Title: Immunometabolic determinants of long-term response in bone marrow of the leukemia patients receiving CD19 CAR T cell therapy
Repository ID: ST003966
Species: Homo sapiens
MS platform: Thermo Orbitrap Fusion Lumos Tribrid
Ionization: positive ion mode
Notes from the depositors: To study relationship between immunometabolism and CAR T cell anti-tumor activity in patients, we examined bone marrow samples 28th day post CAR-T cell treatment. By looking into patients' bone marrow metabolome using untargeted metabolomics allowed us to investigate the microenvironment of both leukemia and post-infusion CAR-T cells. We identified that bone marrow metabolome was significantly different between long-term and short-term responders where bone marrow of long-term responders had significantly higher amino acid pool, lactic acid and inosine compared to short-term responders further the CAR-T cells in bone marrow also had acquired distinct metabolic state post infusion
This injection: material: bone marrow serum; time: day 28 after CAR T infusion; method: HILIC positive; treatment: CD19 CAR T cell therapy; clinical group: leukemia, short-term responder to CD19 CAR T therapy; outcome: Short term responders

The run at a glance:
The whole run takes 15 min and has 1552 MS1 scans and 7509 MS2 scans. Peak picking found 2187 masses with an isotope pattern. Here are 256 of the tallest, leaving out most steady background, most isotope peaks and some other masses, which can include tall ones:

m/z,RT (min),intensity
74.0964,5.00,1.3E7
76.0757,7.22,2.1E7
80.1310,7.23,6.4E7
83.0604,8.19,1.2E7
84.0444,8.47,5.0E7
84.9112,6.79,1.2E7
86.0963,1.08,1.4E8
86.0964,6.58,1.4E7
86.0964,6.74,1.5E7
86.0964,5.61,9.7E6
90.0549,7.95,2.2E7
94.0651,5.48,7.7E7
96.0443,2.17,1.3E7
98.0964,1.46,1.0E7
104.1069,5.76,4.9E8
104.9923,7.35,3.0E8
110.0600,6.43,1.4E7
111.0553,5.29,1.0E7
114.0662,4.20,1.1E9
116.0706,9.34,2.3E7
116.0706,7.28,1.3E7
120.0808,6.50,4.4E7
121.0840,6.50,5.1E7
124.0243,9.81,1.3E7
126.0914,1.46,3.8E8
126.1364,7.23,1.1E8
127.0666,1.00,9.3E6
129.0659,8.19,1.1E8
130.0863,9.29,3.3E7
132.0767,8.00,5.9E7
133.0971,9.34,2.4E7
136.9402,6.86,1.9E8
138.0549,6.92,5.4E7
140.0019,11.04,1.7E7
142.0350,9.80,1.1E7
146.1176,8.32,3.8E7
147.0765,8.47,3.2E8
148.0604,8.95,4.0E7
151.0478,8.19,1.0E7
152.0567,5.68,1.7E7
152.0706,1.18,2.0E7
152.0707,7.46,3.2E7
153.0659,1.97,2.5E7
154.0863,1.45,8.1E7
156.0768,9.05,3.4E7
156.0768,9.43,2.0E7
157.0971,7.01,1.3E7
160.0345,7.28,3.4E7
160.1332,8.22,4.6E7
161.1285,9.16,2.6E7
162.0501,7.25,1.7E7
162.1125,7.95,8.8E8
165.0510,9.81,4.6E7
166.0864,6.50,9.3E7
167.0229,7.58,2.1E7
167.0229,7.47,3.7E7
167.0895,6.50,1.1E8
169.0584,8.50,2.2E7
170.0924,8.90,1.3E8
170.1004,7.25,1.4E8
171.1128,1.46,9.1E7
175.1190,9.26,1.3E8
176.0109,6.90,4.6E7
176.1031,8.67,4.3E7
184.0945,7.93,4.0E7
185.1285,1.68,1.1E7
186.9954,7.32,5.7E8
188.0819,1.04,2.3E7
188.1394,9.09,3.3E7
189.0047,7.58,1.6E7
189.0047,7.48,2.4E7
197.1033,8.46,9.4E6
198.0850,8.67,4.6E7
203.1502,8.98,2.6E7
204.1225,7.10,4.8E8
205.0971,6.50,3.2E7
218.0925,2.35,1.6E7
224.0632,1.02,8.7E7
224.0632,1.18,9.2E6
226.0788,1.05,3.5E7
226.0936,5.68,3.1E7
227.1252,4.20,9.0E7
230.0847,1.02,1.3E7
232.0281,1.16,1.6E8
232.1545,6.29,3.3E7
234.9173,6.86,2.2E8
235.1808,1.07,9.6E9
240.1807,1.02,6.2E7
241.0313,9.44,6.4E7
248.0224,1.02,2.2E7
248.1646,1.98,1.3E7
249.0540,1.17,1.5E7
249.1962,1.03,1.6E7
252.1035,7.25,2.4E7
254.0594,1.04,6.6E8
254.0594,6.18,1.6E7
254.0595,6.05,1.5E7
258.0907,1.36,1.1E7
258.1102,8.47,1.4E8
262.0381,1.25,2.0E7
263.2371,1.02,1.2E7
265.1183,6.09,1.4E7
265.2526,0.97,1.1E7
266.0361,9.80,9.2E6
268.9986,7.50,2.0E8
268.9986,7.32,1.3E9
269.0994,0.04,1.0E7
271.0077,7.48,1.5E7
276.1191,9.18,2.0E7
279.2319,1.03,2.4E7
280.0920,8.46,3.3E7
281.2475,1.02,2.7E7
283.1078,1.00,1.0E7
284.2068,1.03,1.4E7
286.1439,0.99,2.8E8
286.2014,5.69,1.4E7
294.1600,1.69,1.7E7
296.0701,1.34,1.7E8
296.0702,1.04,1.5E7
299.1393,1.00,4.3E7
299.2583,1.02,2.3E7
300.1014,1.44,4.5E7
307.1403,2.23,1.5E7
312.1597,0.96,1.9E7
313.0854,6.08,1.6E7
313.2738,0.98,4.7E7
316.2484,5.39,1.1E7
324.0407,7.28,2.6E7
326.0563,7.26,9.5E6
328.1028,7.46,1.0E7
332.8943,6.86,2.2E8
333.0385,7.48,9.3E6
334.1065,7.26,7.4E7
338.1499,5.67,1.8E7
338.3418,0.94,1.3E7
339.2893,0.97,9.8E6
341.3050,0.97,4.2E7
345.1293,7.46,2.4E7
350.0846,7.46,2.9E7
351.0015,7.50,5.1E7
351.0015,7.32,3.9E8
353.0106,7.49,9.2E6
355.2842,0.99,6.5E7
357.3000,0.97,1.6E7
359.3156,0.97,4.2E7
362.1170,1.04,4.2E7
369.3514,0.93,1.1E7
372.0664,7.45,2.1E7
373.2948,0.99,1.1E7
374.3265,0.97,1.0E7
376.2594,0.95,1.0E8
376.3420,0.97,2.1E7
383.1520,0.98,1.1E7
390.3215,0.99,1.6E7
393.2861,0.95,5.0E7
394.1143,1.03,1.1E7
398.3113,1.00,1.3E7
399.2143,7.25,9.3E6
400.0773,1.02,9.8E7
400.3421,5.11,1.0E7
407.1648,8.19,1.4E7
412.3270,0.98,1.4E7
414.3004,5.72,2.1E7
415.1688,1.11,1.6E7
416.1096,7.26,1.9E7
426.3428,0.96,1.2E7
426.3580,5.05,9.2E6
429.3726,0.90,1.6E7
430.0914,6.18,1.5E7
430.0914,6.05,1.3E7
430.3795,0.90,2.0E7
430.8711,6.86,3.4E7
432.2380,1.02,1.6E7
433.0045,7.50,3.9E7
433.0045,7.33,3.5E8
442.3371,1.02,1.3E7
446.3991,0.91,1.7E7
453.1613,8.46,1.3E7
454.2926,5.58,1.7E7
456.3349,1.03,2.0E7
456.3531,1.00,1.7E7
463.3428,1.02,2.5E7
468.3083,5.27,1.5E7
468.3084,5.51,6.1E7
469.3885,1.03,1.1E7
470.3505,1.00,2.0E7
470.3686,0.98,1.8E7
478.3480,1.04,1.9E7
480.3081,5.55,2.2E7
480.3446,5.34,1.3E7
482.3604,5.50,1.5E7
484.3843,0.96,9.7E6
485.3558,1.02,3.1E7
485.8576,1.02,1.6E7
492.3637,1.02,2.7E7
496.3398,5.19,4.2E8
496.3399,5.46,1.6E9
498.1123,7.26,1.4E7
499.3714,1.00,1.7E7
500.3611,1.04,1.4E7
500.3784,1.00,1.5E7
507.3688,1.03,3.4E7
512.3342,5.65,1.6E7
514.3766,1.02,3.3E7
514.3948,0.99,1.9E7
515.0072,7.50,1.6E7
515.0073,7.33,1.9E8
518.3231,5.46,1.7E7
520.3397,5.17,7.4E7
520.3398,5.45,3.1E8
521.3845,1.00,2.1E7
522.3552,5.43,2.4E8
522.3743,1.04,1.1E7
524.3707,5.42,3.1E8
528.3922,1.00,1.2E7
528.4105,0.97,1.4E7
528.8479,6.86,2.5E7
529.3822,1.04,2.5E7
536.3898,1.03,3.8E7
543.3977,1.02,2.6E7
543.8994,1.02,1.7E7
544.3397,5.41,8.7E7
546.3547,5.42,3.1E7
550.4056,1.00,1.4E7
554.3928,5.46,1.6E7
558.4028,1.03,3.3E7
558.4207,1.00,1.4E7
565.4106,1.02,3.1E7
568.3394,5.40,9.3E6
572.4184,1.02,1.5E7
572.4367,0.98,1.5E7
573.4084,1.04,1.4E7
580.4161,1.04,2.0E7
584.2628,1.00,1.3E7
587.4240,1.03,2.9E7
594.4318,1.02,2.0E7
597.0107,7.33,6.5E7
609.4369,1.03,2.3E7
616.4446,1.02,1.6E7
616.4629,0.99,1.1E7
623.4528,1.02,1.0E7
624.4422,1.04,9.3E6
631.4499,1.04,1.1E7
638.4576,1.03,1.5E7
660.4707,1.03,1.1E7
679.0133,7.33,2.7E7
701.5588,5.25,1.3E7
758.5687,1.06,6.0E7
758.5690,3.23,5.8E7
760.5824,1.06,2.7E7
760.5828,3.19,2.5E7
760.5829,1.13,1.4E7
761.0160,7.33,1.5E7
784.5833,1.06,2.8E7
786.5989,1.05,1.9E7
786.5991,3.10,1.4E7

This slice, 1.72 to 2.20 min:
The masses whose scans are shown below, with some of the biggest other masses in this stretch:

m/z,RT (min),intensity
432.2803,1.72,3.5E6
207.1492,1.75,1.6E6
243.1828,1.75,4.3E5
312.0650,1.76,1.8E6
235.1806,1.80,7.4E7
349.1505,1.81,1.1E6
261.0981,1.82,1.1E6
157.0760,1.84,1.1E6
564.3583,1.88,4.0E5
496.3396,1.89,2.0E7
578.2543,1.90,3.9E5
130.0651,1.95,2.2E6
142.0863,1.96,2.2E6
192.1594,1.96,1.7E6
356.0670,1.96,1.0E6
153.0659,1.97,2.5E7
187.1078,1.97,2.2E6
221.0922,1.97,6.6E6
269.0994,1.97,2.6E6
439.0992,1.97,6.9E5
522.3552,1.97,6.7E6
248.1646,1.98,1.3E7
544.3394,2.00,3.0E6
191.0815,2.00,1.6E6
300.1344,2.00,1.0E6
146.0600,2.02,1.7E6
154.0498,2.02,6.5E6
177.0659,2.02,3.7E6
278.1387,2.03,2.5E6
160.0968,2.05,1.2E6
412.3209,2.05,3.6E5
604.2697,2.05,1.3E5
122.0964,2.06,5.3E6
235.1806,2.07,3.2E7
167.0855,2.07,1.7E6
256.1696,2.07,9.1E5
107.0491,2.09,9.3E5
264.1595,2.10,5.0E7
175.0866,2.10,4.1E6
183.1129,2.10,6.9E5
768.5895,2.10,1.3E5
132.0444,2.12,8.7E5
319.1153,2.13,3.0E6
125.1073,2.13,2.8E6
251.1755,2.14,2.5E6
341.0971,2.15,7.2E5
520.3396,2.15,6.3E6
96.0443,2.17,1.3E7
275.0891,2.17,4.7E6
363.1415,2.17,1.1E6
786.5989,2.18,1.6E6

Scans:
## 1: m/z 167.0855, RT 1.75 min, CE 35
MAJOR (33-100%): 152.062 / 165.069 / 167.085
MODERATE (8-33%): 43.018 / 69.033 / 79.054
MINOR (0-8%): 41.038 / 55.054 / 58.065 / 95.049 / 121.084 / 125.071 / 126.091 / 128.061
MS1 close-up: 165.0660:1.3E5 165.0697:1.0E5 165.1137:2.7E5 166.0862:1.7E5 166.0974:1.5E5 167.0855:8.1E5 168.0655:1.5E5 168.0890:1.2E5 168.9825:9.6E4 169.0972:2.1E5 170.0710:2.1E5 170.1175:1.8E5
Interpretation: The ion is C13H11+.

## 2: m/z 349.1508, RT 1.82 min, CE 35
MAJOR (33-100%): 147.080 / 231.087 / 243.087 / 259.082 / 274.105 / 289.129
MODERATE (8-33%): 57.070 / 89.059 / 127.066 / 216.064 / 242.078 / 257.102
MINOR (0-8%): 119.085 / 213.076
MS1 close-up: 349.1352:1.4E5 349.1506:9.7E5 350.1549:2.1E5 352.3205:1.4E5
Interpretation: Ion formula probably C16H21N4O5+. (p = 0.66).
Possible structures for C16H20N4O5 [M+H]+ (probability): 0.17 COc1cc(C(OC(C)=O)c2cnc(N)nc2N)cc(OC)c1OC (in silico); 0.83 none of these
Peak assignments: 289.129: C14H17N4O3+ (loss of C2H4O2); 274.105: C13H14N4O3+•; 259.082: C12H11N4O3+ (loss of C4H10O2); 257.102: C13H13N4O2+ (loss of C3H8O3); 243.087: C12H11N4O2+ (loss of C4H10O3); 231.087: C11H11N4O2+ (loss of C5H10O3); 216.064: C10H8N4O2+•; 213.076: C11H9N4O+ (loss of C5H12O4); 147.080: C10H11O+; 119.085: C9H11+; 89.059: C4H9O2+; 57.070: C4H9+

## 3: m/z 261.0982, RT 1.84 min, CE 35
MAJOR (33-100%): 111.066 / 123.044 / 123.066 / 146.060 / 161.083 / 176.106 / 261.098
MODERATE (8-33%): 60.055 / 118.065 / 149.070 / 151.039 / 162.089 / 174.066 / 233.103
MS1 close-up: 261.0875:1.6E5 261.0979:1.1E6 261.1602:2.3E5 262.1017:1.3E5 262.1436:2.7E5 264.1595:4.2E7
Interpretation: C12H13N4O3+; most likely C12H12N4O3 as [M+H]+. No structure assigned. (p = 0.95).
Peak assignments: 261.098: C12H13N4O3+ (precursor); 233.103: C11H13N4O2+ (loss of CO); 174.066: C9H8N3O+ (loss of C3H5NO2); 162.089: C8H10N4+•; 161.083: C8H9N4+ (loss of C4H4O3); 151.039: C8H7O3+ (loss of C4H6N4); 149.070: C8H9N2O+ (loss of C4H4N2O2); 146.060: C9H8NO+ (loss of C3H5N3O2); 123.066: C5H7N4+ (loss of C7H6O3); 123.044: C7H7O2+ (loss of C5H6N4O); 118.065: C8H8N+ (loss of C4H5N3O3); 111.066: C4H7N4+ (loss of C8H6O3)

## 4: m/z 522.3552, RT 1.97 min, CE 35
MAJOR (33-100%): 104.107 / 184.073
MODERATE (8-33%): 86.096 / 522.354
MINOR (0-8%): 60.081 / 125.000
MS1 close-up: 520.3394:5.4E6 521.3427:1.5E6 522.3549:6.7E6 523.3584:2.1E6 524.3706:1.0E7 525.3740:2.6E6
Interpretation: Lipid: LPC 18:1 (C26H52NO7P, [M+H]+). The chain is known only by its carbons and double bonds.
Peak assignments: 522.354: C26H53NO7P+ (precursor); 184.073: C5H15NO4P+; 125.000: C2H6O4P+; 104.107: C5H14NO+; 86.096: C5H12N+

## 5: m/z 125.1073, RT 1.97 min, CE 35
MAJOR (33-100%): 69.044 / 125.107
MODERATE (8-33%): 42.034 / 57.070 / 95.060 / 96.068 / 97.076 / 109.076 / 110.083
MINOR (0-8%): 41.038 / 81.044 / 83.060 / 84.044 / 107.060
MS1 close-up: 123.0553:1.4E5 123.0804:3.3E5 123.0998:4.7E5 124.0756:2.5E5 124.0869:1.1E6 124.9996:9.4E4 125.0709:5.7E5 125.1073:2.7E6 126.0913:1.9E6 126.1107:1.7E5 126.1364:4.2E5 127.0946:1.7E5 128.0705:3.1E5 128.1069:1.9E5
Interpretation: The ion is C7H13N2+. (p = 1.00). Likely class: Azoles.
Peak assignments: 125.107: C7H13N2+ (precursor); 109.076: C6H9N2+ (loss of CH4); 97.076: C5H9N2+ (loss of C2H4); 95.060: C5H7N2+ (loss of C2H6); 81.044: C4H5N2+ (loss of C3H8); 69.044: C3H5N2+ (loss of C4H8); 57.070: C4H9+ (loss of C3H4N2); 42.034: C2H4N+ (loss of C5H9N); 41.038: C3H5+ (loss of C4H8N2)

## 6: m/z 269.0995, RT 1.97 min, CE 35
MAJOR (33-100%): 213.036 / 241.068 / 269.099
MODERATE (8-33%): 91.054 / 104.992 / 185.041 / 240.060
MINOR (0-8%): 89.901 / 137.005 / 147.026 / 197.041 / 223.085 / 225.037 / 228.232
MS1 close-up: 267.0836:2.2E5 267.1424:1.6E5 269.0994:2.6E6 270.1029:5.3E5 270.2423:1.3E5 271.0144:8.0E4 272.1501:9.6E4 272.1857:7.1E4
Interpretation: [M+H]+ of C17H16OS: 2,4-Diethyl-thioxanthen-9-one, CCc1cc(CC)c2sc3ccccc3c(=O)c2c1, or an isomer much like it. (p = 0.91). Likely class: Benzothiophenes.
Possible structures for C17H16OS [M+H]+ (probability): 0.45 2,4-Diethyl-thioxanthen-9-one, CCc1cc(CC)c2sc3ccccc3c(=O)c2c1; 0.55 none of these
Peak assignments: 269.099: C17H17OS+ (precursor); 241.068: C15H13OS+ (loss of C2H4); 240.060: C15H12OS+•; 225.037: C14H9OS+ (loss of C3H8); 213.036: C13H9OS+ (loss of C4H8); 197.041: C13H9S+ (loss of C4H8O); 185.041: C12H9S+ (loss of C5H8O); 147.026: C9H7S+ (loss of C8H10O); 137.005: C7H5OS+ (loss of C10H12); 91.054: C7H7+ (loss of C10H10OS)

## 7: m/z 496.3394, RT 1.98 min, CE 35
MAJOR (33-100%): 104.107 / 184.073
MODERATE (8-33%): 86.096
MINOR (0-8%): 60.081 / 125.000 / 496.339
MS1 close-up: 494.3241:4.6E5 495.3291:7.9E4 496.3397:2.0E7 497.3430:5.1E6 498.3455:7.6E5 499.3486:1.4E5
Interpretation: [M+H]+ of LPC 16:0, C24H50NO7P (rule-based lipid annotation).
Peak assignments: 496.339: C24H51NO7P+ (precursor); 184.073: C5H15NO4P+; 125.000: C2H6O4P+; 104.107: C5H14NO+; 86.096: C5H12N+

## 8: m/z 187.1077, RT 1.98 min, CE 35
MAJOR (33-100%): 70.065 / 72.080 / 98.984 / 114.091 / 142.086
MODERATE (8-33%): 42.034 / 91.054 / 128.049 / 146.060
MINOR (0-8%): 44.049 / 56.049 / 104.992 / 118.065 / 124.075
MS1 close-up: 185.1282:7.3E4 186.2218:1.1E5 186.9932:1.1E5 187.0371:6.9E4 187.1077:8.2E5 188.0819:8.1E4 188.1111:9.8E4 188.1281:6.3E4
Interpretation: C8H15N2O3+; most likely C8H14N2O3 as [M+H]+. No structure assigned. (p = 0.95). Likely class: Carboxylic acids and derivatives.
Peak assignments: 142.086: C7H12NO2+ (loss of CH3NO); 124.075: C7H10NO+ (loss of CH5NO2); 114.091: C6H12NO+ (loss of C2H3NO2); 91.054: C7H7+; 72.080: C4H10N+ (loss of C4H5NO3); 70.065: C4H8N+ (loss of C4H7NO3); 56.049: C3H6N+ (loss of C5H9NO3); 44.049: C2H6N+ (loss of C6H9NO3); 42.034: C2H4N+ (loss of C6H11NO3)

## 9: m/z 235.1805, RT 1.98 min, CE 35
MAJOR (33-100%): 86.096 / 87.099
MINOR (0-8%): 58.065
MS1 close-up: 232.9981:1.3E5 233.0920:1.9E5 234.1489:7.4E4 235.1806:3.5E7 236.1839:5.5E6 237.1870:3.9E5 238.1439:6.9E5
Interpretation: C14H23N2O+; most likely C14H22N2O as [M+H]+. No structure assigned. (p = 0.99). Likely class: Benzene and substituted derivatives.
Peak assignments: 86.096: C5H12N+ (loss of C9H11NO); 58.065: C3H8N+ (loss of C11H15NO)

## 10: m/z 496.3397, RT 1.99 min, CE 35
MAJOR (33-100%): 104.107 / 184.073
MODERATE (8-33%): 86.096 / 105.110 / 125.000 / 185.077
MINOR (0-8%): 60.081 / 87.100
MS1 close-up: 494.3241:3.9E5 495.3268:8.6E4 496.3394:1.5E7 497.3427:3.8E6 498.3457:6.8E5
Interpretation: Fragments are those of a lysophosphatidylcholine. Mass fits LPC 16:0, C24H50NO7P, as [M+H]+.
Peak assignments: 184.073: C5H15NO4P+; 125.000: C2H6O4P+; 104.107: C5H14NO+; 86.096: C5H12N+

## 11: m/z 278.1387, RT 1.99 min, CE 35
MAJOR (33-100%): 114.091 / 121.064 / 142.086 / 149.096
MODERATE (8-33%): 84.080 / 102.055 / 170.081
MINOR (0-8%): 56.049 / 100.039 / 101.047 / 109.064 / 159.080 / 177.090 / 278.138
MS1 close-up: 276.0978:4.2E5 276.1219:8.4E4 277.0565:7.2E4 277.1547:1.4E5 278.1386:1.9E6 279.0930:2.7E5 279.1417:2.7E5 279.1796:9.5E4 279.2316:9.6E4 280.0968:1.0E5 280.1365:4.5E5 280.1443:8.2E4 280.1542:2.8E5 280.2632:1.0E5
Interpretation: The ion is C15H20NO4+. (p = 0.99). Likely class: Carboxylic acids and derivatives.
Peak assignments: 278.138: C15H20NO4+ (precursor); 177.090: C11H13O2+ (loss of C4H7NO2); 170.081: C8H12NO3+ (loss of C7H8O); 159.080: C11H11O+ (loss of C4H9NO3); 149.096: C10H13O+ (loss of C5H7NO3); 142.086: C7H12NO2+ (loss of C8H8O2); 121.064: C8H9O+ (loss of C7H11NO3); 114.091: C6H12NO+ (loss of C9H8O3); 109.064: C7H9O+ (loss of C8H11NO3); 102.055: C4H8NO2+ (loss of C11H12O2); 100.039: C4H6NO2+ (loss of C11H14O2); 84.080: C5H10N+ (loss of C10H10O4); 56.049: C3H6N+

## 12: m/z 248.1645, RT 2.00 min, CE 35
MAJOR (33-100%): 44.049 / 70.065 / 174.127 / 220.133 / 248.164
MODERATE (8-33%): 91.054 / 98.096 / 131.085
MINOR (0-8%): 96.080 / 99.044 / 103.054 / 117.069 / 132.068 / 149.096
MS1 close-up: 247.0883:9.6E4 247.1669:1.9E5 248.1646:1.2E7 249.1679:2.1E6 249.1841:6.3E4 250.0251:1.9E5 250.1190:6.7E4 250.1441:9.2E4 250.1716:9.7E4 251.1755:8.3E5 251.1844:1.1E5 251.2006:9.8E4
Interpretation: C15H21NO2, seen as [M+H]+. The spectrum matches Meperidine, CCOC(=O)C1(c2ccccc2)CCN(C)CC1 (MSI level 2). Class: Organoheterocyclic compounds / Piperidines.
Peak assignments: 248.164: C15H22NO2+ (precursor); 220.133: C13H18NO2+ (loss of C2H4); 174.127: C12H16N+ from *C1(c2ccccc2)CCN(C)CC1; 131.085: C10H11+ (loss of C5H11NO2); 117.069: C9H9+ (loss of C6H13NO2); 103.054: C8H7+ (loss of C7H15NO2); 99.044: C5H7O2+ (loss of C10H15N); 98.096: C6H12N+ (loss of C9H10O2); 96.080: C6H10N+ (loss of C9H12O2); 91.054: C7H7+ (loss of C8H15NO2); 70.065: C4H8N+ (loss of C11H14O2); 44.049: C2H6N+

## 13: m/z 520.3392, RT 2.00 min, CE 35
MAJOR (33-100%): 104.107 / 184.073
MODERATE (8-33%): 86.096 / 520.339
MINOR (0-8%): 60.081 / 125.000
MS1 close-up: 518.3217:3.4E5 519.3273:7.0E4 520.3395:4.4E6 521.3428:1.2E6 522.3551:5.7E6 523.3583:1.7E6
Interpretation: LPC 18:2, C26H50NO7P, [M+H]+; lysophosphatidylcholine by its class-specific fragments.
Peak assignments: 520.339: C26H51NO7P+ (precursor); 184.073: C5H15NO4P+; 125.000: C2H6O4P+; 104.107: C5H14NO+; 86.096: C5H12N+

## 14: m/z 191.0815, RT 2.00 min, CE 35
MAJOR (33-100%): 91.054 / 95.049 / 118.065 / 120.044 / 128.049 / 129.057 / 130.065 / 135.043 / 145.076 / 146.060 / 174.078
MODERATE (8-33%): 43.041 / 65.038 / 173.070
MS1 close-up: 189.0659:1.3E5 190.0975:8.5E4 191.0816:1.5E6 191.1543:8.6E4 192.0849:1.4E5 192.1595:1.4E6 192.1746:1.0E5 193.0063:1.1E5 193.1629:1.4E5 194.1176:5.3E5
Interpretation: C10H11N2O2+; most likely C10H10N2O2 as [M+H]+. No structure assigned. (p = 0.87).
Peak assignments: 174.078: C10H10N2O+•; 173.070: C10H9N2O+ (loss of H2O); 146.060: C9H8NO+ (loss of CH3NO); 145.076: C9H9N2+ (loss of CH2O2); 135.043: C8H7O2+ (loss of C2H4N2); 130.065: C9H8N+ (loss of CH3NO2); 129.057: C9H7N+•; 128.049: C9H6N+ (loss of CH5NO2); 120.044: C7H6NO+ (loss of C3H5NO); 118.065: C8H8N+ (loss of C2H3NO2); 95.049: C6H7O+ (loss of C4H4N2O); 91.054: C7H7+ (loss of C3H4N2O2); 65.038: C5H5+ (loss of C5H6N2O2)

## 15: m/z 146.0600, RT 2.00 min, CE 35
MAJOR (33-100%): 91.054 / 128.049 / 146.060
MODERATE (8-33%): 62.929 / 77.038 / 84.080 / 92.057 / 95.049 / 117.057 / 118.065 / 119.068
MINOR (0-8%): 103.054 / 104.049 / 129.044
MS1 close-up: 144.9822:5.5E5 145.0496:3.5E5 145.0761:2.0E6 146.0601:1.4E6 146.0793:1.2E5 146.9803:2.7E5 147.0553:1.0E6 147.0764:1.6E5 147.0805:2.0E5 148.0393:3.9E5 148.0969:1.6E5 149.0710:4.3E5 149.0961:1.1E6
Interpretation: The ion is C9H8NO+. (p = 1.00).
Peak assignments: 146.060: C9H8NO+ (precursor); 128.049: C9H6N+ (loss of H2O); 118.065: C8H8N+ (loss of CO); 117.057: C8H7N+•; 104.049: C7H6N+ (loss of C2H2O); 103.054: C8H7+ (loss of HNCO); 91.054: C7H7+ (loss of C2HNO); 77.038: C6H5+ (loss of C3H3NO)

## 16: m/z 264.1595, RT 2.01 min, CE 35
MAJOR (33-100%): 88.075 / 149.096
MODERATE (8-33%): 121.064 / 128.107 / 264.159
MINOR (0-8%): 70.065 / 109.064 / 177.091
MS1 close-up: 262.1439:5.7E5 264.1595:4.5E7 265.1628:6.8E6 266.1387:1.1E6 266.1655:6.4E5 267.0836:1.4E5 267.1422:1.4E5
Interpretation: C15H22NO3+; most likely C15H21NO3 as [M+H]+. No structure assigned. (p = 0.99). Likely class: Organooxygen compounds.
Possible structures for C15H21NO3 [M+H]+ (probability): 0.49 1-(4-methoxyphenyl)-2-methyl-2-morpholin-4-ylpropan-1-one, COc1ccc(C(=O)C(C)(C)N2CCOCC2)cc1; 0.26 1-(3-methoxyphenyl)-2-methyl-2-morpholin-4-ylpropan-1-one, COc1cccc(C(=O)C(C)(C)N2CCOCC2)c1; 0.25 none of these
Peak assignments: 264.159: C15H22NO3+ (precursor); 149.096: C10H13O+ (loss of C5H9NO2); 128.107: C7H14NO+ (loss of C8H8O2); 121.064: C8H9O+ (loss of C7H13NO2); 109.064: C7H9O+ (loss of C8H13NO2); 88.075: C4H10NO+ (loss of C11H12O2); 70.065: C4H8N+ (loss of C11H14O3)

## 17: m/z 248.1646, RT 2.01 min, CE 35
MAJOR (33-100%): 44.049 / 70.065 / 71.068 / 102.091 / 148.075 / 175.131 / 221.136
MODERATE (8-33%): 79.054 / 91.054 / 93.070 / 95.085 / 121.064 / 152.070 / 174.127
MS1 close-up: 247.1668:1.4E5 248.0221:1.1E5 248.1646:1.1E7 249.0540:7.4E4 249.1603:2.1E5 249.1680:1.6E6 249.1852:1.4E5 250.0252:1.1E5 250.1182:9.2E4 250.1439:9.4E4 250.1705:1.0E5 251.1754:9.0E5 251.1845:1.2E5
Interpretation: The ion is C15H22NO2+. (p = 0.98).
Peak assignments: 174.127: C12H16N+ (loss of C3H6O2); 152.070: C8H10NO2+ (loss of C7H12); 148.075: C9H10NO+ (loss of C6H12O); 121.064: C8H9O+ (loss of C7H13NO); 102.091: C5H12NO+ (loss of C10H10O); 95.085: C7H11+ (loss of C8H11NO2); 93.070: C7H9+ (loss of C8H13NO2); 91.054: C7H7+ (loss of C8H15NO2); 79.054: C6H7+ (loss of C9H15NO2); 70.065: C4H8N+ (loss of C11H14O2); 44.049: C2H6N+

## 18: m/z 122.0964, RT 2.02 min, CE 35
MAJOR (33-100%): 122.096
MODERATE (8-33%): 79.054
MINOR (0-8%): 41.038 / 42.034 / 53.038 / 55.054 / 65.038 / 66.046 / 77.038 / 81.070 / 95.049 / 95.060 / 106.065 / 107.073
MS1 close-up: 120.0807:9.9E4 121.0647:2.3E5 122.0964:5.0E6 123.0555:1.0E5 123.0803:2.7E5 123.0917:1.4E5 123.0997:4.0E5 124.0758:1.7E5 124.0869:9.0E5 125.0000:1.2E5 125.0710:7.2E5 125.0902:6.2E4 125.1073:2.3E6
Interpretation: The ion is C8H12N+. (p = 1.00). Likely class: Pyridines and derivatives.
Peak assignments: 122.096: C8H12N+ (precursor); 107.073: C7H9N+•; 106.065: C7H8N+ (loss of CH4); 81.070: C6H9+ (loss of C2H3N); 79.054: C6H7+ (loss of C2H5N); 77.038: C6H5+ (loss of C2H7N); 65.038: C5H5+ (loss of C3H7N); 53.038: C4H5+ (loss of C4H7N); 42.034: C2H4N+ (loss of C6H8); 41.038: C3H5+ (loss of C5H7N)

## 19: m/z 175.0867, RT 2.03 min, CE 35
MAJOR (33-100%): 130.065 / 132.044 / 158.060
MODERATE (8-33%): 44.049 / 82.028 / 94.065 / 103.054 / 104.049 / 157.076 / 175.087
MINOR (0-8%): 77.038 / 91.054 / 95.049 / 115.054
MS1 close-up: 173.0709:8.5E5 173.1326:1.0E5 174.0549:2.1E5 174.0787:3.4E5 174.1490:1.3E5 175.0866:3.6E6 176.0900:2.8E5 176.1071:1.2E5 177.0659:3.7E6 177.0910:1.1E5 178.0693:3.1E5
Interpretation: The ion is C10H11N2O+. May be an in-source fragment. (p = 1.00).
Peak assignments: 175.087: C10H11N2O+ (precursor); 158.060: C10H8NO+ (loss of NH3); 157.076: C10H9N2+ (loss of H2O); 132.044: C8H6NO+ (loss of C2H5N); 130.065: C9H8N+ (loss of CH3NO); 104.049: C7H6N+ (loss of C3H5NO); 103.054: C8H7+ (loss of C2H4N2O); 95.049: C6H7O+ (loss of C4H4N2); 94.065: C6H8N+ (loss of C4H3NO); 82.028: C4H4NO+ (loss of C6H7N); 77.038: C6H5+ (loss of C4H6N2O); 44.049: C2H6N+ (loss of C8H5NO)

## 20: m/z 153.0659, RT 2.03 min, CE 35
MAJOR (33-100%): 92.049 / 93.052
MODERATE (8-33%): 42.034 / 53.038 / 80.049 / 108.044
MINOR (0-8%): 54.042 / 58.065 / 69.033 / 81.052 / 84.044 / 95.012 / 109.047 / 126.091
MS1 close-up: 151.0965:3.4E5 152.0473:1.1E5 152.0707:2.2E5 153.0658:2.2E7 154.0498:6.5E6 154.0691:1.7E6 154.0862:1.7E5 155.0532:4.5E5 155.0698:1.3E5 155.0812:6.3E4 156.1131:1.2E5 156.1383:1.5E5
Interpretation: C7H8N2O2, [M+H]+, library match (level 2). SMILES Cn1ccc(=O)c(C(=N)O)c1. (Pyridines and derivatives).
Peak assignments: 108.044: C6H6NO+ (loss of CH3NO); 95.012: C5H3O2+ (loss of C2H6N2); 92.049: C6H6N+ (loss of CH3NO2); 84.044: C4H6NO+ (loss of C3H3NO); 80.049: C5H6N+ (loss of C2H3NO2); 53.038: C4H5+ (loss of C3H4N2O2); 42.034: C2H4N+ (loss of C5H5NO2)

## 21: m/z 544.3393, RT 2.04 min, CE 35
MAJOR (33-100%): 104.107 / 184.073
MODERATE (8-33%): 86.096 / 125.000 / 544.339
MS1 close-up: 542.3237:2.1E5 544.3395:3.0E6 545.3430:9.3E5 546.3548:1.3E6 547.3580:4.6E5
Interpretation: The ion is C26H52NNaO7P+. (p = 0.96). Likely class: Glycerophospholipids. Another ion of the same compound would help confirm this.
Peak assignments: 544.339: C26H52NNaO7P+ (precursor); 104.107: C5H14NO+; 86.096: C5H12N+

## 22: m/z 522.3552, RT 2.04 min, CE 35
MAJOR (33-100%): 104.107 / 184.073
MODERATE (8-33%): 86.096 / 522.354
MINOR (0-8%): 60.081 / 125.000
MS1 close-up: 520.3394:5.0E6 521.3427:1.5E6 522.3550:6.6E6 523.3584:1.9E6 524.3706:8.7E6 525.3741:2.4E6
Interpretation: LPC 18:1, C26H52NO7P, [M+H]+; lysophosphatidylcholine by its class-specific fragments.
Peak assignments: 522.354: C26H53NO7P+ (precursor); 184.073: C5H15NO4P+; 125.000: C2H6O4P+; 104.107: C5H14NO+; 86.096: C5H12N+

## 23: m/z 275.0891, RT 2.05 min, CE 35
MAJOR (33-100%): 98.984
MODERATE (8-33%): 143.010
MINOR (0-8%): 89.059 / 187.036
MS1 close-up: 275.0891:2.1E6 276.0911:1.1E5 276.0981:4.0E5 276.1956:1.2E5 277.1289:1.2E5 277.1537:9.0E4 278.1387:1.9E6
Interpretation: C8H20O8P+; most likely C8H19O8P as [M+H]+. No structure assigned. (p = 0.98). Likely class: Organic phosphoric acids and derivatives.
Possible structures for C8H19O8P [M+H]+ (probability): 0.08 O=P(O)(OCCOCCO)OCCOCCO (in silico); 0.08 O=P(OCCO)(OCCO)OCCOCCO (in silico); 0.84 none of these
Peak assignments: 187.036: C4H12O6P+ (loss of C4H8O2); 143.010: C2H8O5P+ (loss of C6H12O3); 98.984: H4O4P+ (loss of C8H16O4)

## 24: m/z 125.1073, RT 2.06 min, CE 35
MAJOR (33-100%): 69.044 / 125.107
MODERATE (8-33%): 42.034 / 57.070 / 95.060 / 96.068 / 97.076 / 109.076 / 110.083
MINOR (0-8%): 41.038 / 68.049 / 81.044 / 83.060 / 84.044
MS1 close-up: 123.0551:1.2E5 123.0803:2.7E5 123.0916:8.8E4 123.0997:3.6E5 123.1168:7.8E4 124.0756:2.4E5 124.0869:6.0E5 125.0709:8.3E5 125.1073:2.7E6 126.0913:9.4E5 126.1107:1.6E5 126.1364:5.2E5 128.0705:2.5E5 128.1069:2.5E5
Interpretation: The ion is C7H13N2+. (p = 1.00). Likely class: Azoles.
Peak assignments: 125.107: C7H13N2+ (precursor); 109.076: C6H9N2+ (loss of CH4); 97.076: C5H9N2+ (loss of C2H4); 95.060: C5H7N2+ (loss of C2H6); 83.060: C4H7N2+ (loss of C3H6); 81.044: C4H5N2+ (loss of C3H8); 69.044: C3H5N2+ (loss of C4H8); 68.049: C4H6N+ (loss of C3H7N); 57.070: C4H9+ (loss of C3H4N2); 42.034: C2H4N+ (loss of C5H9N); 41.038: C3H5+ (loss of C4H8N2)

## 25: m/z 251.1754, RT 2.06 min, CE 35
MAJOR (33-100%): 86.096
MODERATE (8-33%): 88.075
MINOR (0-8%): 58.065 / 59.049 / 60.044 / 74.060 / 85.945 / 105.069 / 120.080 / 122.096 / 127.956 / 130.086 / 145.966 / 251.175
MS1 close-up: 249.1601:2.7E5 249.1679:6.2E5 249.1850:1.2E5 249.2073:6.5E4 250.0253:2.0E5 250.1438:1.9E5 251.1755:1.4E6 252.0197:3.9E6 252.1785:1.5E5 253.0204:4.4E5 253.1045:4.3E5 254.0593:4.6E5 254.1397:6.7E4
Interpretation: [M+H]+, C14H22N2O2, CC[N+]([O-])(CC)CC(=O)Nc1c(C)cccc1C, Lidocaine-N-Oxide [level 2]. Belongs to Organic acids and derivatives / Carboxylic acids and derivatives.
Peak assignments: 251.175: C14H23N2O2+ (precursor); 130.086: C6H12NO2+ from *C(=O)C[N+]([O-])(CC)CC; 122.096: C8H12N+ from *Nc1c(C)cccc1C; 120.080: C8H10N+ from *Nc1c(C)cccc1C; 105.069: C8H9+ from *c1c(C)cccc1C; 88.075: C4H10NO+ from *[N+]([O-])(CC)CC; 86.096: C5H12N+ (loss of C9H11NO2); 74.060: C3H8NO+ (loss of C11H15NO); 60.044: C2H6NO+ (loss of C12H17NO); 58.065: C3H8N+ (loss of C11H15NO2)

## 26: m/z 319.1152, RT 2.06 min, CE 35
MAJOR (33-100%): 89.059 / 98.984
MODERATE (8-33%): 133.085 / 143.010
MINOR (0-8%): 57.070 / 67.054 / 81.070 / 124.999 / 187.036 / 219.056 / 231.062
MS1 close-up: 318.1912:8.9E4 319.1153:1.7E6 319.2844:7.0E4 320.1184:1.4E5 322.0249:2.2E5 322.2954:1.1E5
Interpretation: C10H24O9P+; most likely C10H23O9P as [M+H]+. No structure assigned. (p = 0.91). Likely class: Organic phosphoric acids and derivatives.
Possible structures for C10H23O9P [M+H]+ (probability): 0.11 O=P(OCCO)(OCCO)OCCOCCOCCO (in silico); 0.05 O=P(O)(OCCOCCO)OCCOCCOCCO (in silico); 0.03 O=P(OCCO)(OCCOCCO)OCCOCCO (in silico); 0.03 O=P(O)(O)OCCOCCOCCOCCOCCO (in silico); 0.78 none of these
Peak assignments: 231.062: C6H16O7P+ (loss of C4H8O2); 187.036: C4H12O6P+ (loss of C6H12O3); 143.010: C2H8O5P+ (loss of C8H16O4); 133.085: C6H13O3+ (loss of C4H11O6P); 124.999: C2H6O4P+ (loss of C8H18O5); 98.984: H4O4P+; 89.059: C4H9O2+

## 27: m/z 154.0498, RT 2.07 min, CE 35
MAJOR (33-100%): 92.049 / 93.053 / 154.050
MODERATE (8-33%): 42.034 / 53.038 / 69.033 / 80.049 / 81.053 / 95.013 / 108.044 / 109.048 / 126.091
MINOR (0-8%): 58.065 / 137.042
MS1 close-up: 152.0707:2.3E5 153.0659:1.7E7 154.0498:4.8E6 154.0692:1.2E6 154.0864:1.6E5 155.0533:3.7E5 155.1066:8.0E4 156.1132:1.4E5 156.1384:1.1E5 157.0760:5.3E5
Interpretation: C7H8NO3+; most likely C7H7NO3 as [M+H]+. No structure assigned. (p = 0.98). Likely class: Pyridines and derivatives.
Possible structures for C7H7NO3 [M+H]+ (probability): 0.35 1-methyl-4-oxopyridine-3-carboxylic acid, Cn1ccc(=O)c(C(=O)O)c1; 0.06 4-Hydroxy-6-methylnicotinic acid, Cc1cc(=O)c(C(=O)O)c[nH]1; 0.05 Cc1cc(=O)c(C=O)cn1O (in silico); 0.54 none of these
Peak assignments: 154.050: C7H8NO3+ (precursor); 108.044: C6H6NO+ (loss of CH2O2); 95.013: C5H3O2+ (loss of C2H5NO); 92.049: C6H6N+ (loss of CH2O3); 80.049: C5H6N+ (loss of C2H2O3); 69.033: C4H5O+ (loss of C3H3NO2); 53.038: C4H5+ (loss of C3H3NO3); 42.034: C2H4N+ (loss of C5H4O3)

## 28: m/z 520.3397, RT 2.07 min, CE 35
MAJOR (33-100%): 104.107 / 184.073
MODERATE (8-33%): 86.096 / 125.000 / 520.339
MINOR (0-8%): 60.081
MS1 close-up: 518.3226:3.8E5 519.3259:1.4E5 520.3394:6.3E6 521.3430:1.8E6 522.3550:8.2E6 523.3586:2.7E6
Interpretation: LPC 18:2, C26H50NO7P, [M+H]+; lysophosphatidylcholine by its class-specific fragments.
Peak assignments: 520.339: C26H51NO7P+ (precursor); 184.073: C5H15NO4P+; 125.000: C2H6O4P+; 104.107: C5H14NO+; 86.096: C5H12N+

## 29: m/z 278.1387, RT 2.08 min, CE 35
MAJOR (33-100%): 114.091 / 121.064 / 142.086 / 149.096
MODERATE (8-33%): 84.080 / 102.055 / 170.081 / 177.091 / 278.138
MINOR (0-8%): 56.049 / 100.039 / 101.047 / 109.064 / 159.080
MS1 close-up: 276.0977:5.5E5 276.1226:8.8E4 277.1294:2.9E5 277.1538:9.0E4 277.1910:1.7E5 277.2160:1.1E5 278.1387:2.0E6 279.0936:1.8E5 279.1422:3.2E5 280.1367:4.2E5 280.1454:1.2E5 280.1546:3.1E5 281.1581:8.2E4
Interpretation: C15H20NO4+; most likely C15H19NO4 as [M+H]+. No structure assigned. (p = 0.97). Likely class: Carboxylic acids and derivatives.
Peak assignments: 278.138: C15H20NO4+ (precursor); 177.091: C11H13O2+ (loss of C4H7NO2); 170.081: C8H12NO3+ (loss of C7H8O); 159.080: C11H11O+ (loss of C4H9NO3); 149.096: C10H13O+ (loss of C5H7NO3); 142.086: C7H12NO2+ (loss of C8H8O2); 121.064: C8H9O+ (loss of C7H11NO3); 114.091: C6H12NO+ (loss of C9H8O3); 109.064: C7H9O+ (loss of C8H11NO3); 102.055: C4H8NO2+ (loss of C11H12O2); 100.039: C4H6NO2+ (loss of C11H14O2); 84.080: C5H10N+ (loss of C10H10O4); 56.049: C3H6N+

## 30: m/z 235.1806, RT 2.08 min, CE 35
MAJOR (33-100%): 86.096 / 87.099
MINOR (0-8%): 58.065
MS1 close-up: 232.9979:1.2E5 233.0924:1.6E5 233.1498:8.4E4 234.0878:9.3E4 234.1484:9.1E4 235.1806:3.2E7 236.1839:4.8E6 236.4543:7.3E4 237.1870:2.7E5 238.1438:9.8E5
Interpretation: C14H23N2O+; most likely C14H22N2O as [M+H]+. No structure assigned. (p = 0.99). Likely class: Benzene and substituted derivatives.
Peak assignments: 86.096: C5H12N+ (loss of C9H11NO); 58.065: C3H8N+ (loss of C11H15NO)

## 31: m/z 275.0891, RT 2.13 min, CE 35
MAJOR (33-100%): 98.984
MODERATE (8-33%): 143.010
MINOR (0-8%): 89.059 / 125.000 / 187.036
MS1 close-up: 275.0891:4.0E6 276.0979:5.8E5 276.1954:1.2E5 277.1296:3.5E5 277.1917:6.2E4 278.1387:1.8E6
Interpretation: C8H20O8P+; most likely C8H19O8P as [M+H]+. No structure assigned. (p = 0.98). Likely class: Organic phosphoric acids and derivatives.
Possible structures for C8H19O8P [M+H]+ (probability): 0.08 O=P(O)(OCCOCCO)OCCOCCO (in silico); 0.08 O=P(OCCO)(OCCO)OCCOCCO (in silico); 0.84 none of these
Peak assignments: 187.036: C4H12O6P+ (loss of C4H8O2); 143.010: C2H8O5P+ (loss of C6H12O3); 98.984: H4O4P+ (loss of C8H16O4)

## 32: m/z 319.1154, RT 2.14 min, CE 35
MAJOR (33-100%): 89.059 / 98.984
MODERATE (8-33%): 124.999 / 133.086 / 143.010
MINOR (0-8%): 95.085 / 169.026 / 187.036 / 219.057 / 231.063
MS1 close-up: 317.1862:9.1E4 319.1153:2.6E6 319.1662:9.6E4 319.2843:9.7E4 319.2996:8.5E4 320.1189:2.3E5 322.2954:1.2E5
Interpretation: C10H24O9P+; most likely C10H23O9P as [M+H]+. No structure assigned. (p = 0.91). Likely class: Organic phosphoric acids and derivatives.
Possible structures for C10H23O9P [M+H]+ (probability): 0.11 O=P(OCCO)(OCCO)OCCOCCOCCO (in silico); 0.05 O=P(O)(OCCOCCO)OCCOCCOCCO (in silico); 0.03 O=P(OCCO)(OCCOCCO)OCCOCCO (in silico); 0.03 O=P(O)(O)OCCOCCOCCOCCOCCO (in silico); 0.78 none of these
Peak assignments: 231.063: C6H16O7P+ (loss of C4H8O2); 187.036: C4H12O6P+ (loss of C6H12O3); 143.010: C2H8O5P+ (loss of C8H16O4); 133.086: C6H13O3+ (loss of C4H11O6P); 124.999: C2H6O4P+ (loss of C8H18O5); 98.984: H4O4P+; 89.059: C4H9O2+

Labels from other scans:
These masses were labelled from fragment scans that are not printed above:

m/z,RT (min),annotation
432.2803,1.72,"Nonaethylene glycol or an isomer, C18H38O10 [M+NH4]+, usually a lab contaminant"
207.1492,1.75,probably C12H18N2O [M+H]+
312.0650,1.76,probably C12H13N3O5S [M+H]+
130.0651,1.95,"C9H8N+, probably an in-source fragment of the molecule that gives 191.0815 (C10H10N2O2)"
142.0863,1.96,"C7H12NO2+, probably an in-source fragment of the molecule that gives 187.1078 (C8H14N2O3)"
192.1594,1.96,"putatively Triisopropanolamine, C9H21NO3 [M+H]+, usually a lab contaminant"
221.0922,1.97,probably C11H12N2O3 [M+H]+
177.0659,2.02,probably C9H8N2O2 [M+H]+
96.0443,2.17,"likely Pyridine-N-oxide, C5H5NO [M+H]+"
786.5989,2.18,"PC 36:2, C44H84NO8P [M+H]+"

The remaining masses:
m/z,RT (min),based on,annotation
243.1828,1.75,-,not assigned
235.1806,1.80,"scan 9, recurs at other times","probably C14H22N2O [M+H]+ (perhaps background, or a peak's tail)"
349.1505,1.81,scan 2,tentatively C16H21N4O5+
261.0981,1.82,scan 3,probably C12H12N4O3 [M+H]+
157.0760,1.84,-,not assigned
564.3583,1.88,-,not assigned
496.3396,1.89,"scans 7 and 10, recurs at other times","LPC 16:0, C24H50NO7P [M+H]+ (perhaps background, or a peak's tail)"
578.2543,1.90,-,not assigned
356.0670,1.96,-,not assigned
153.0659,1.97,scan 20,"putatively Cn1ccc(=O)c(C(=N)O)c1, C7H8N2O2 [M+H]+"
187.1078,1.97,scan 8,probably C8H14N2O3 [M+H]+
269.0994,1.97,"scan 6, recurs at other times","2,4-Diethyl-thioxanthen-9-one or an isomer, C17H16OS [M+H]+, usually a lab contaminant (perhaps background, or a peak's tail)"
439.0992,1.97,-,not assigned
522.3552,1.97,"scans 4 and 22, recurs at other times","LPC 18:1, C26H52NO7P [M+H]+ (perhaps background, or a peak's tail)"
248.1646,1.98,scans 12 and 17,"putatively Meperidine, C15H21NO2 [M+H]+"
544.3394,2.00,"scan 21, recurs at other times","probably C26H52NNaO7P+ (perhaps background, or a peak's tail)"
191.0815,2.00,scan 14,probably C10H10N2O2 [M+H]+
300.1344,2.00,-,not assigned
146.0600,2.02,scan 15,C9H8NO+
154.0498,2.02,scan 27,probably C7H7NO3 [M+H]+
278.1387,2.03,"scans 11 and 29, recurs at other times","probably C15H19NO4 [M+H]+ (perhaps background, or a peak's tail)"
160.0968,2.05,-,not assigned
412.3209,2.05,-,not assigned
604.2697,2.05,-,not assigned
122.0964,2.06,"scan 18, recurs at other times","C8H12N+ (perhaps background, or a peak's tail)"
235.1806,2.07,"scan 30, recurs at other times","probably C14H22N2O [M+H]+ (perhaps background, or a peak's tail)"
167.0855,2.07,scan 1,probably C13H11+
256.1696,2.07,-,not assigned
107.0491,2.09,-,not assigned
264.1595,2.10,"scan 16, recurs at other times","probably C15H21NO3 [M+H]+ (perhaps background, or a peak's tail)"
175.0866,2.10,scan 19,C10H11N2O+
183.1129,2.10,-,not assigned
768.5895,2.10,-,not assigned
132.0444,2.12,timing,probably an in-source fragment of the molecule that gives 175.0866 (C10H11N2O+)
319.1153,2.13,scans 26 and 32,probably C10H23O9P [M+H]+
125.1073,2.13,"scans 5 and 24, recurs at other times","C7H13N2+ (perhaps background, or a peak's tail)"
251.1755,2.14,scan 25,"putatively Lidocaine-N-Oxide, C14H22N2O2 [M+H]+"
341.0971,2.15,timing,probably [M+Na]+ of the molecule that gives 319.1153 (C10H23O9P)
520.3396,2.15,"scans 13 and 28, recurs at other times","LPC 18:2, C26H50NO7P [M+H]+ (perhaps background, or a peak's tail)"
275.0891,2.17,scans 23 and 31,probably C8H19O8P [M+H]+
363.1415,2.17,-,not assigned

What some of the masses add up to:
- At 1.97 min, 2 masses probably come from one molecule, C8H14N2O3: 187.1078 [M+H]+ and 142.0863 fragment.
- At 2.00 min, 2 masses probably come from one molecule, C10H10N2O2: 191.0815 [M+H]+ and 130.0651 fragment.
- At 2.13 min, 2 masses probably come from one molecule, C10H23O9P: 319.1153 [M+H]+ and 341.0971 [M+Na]+.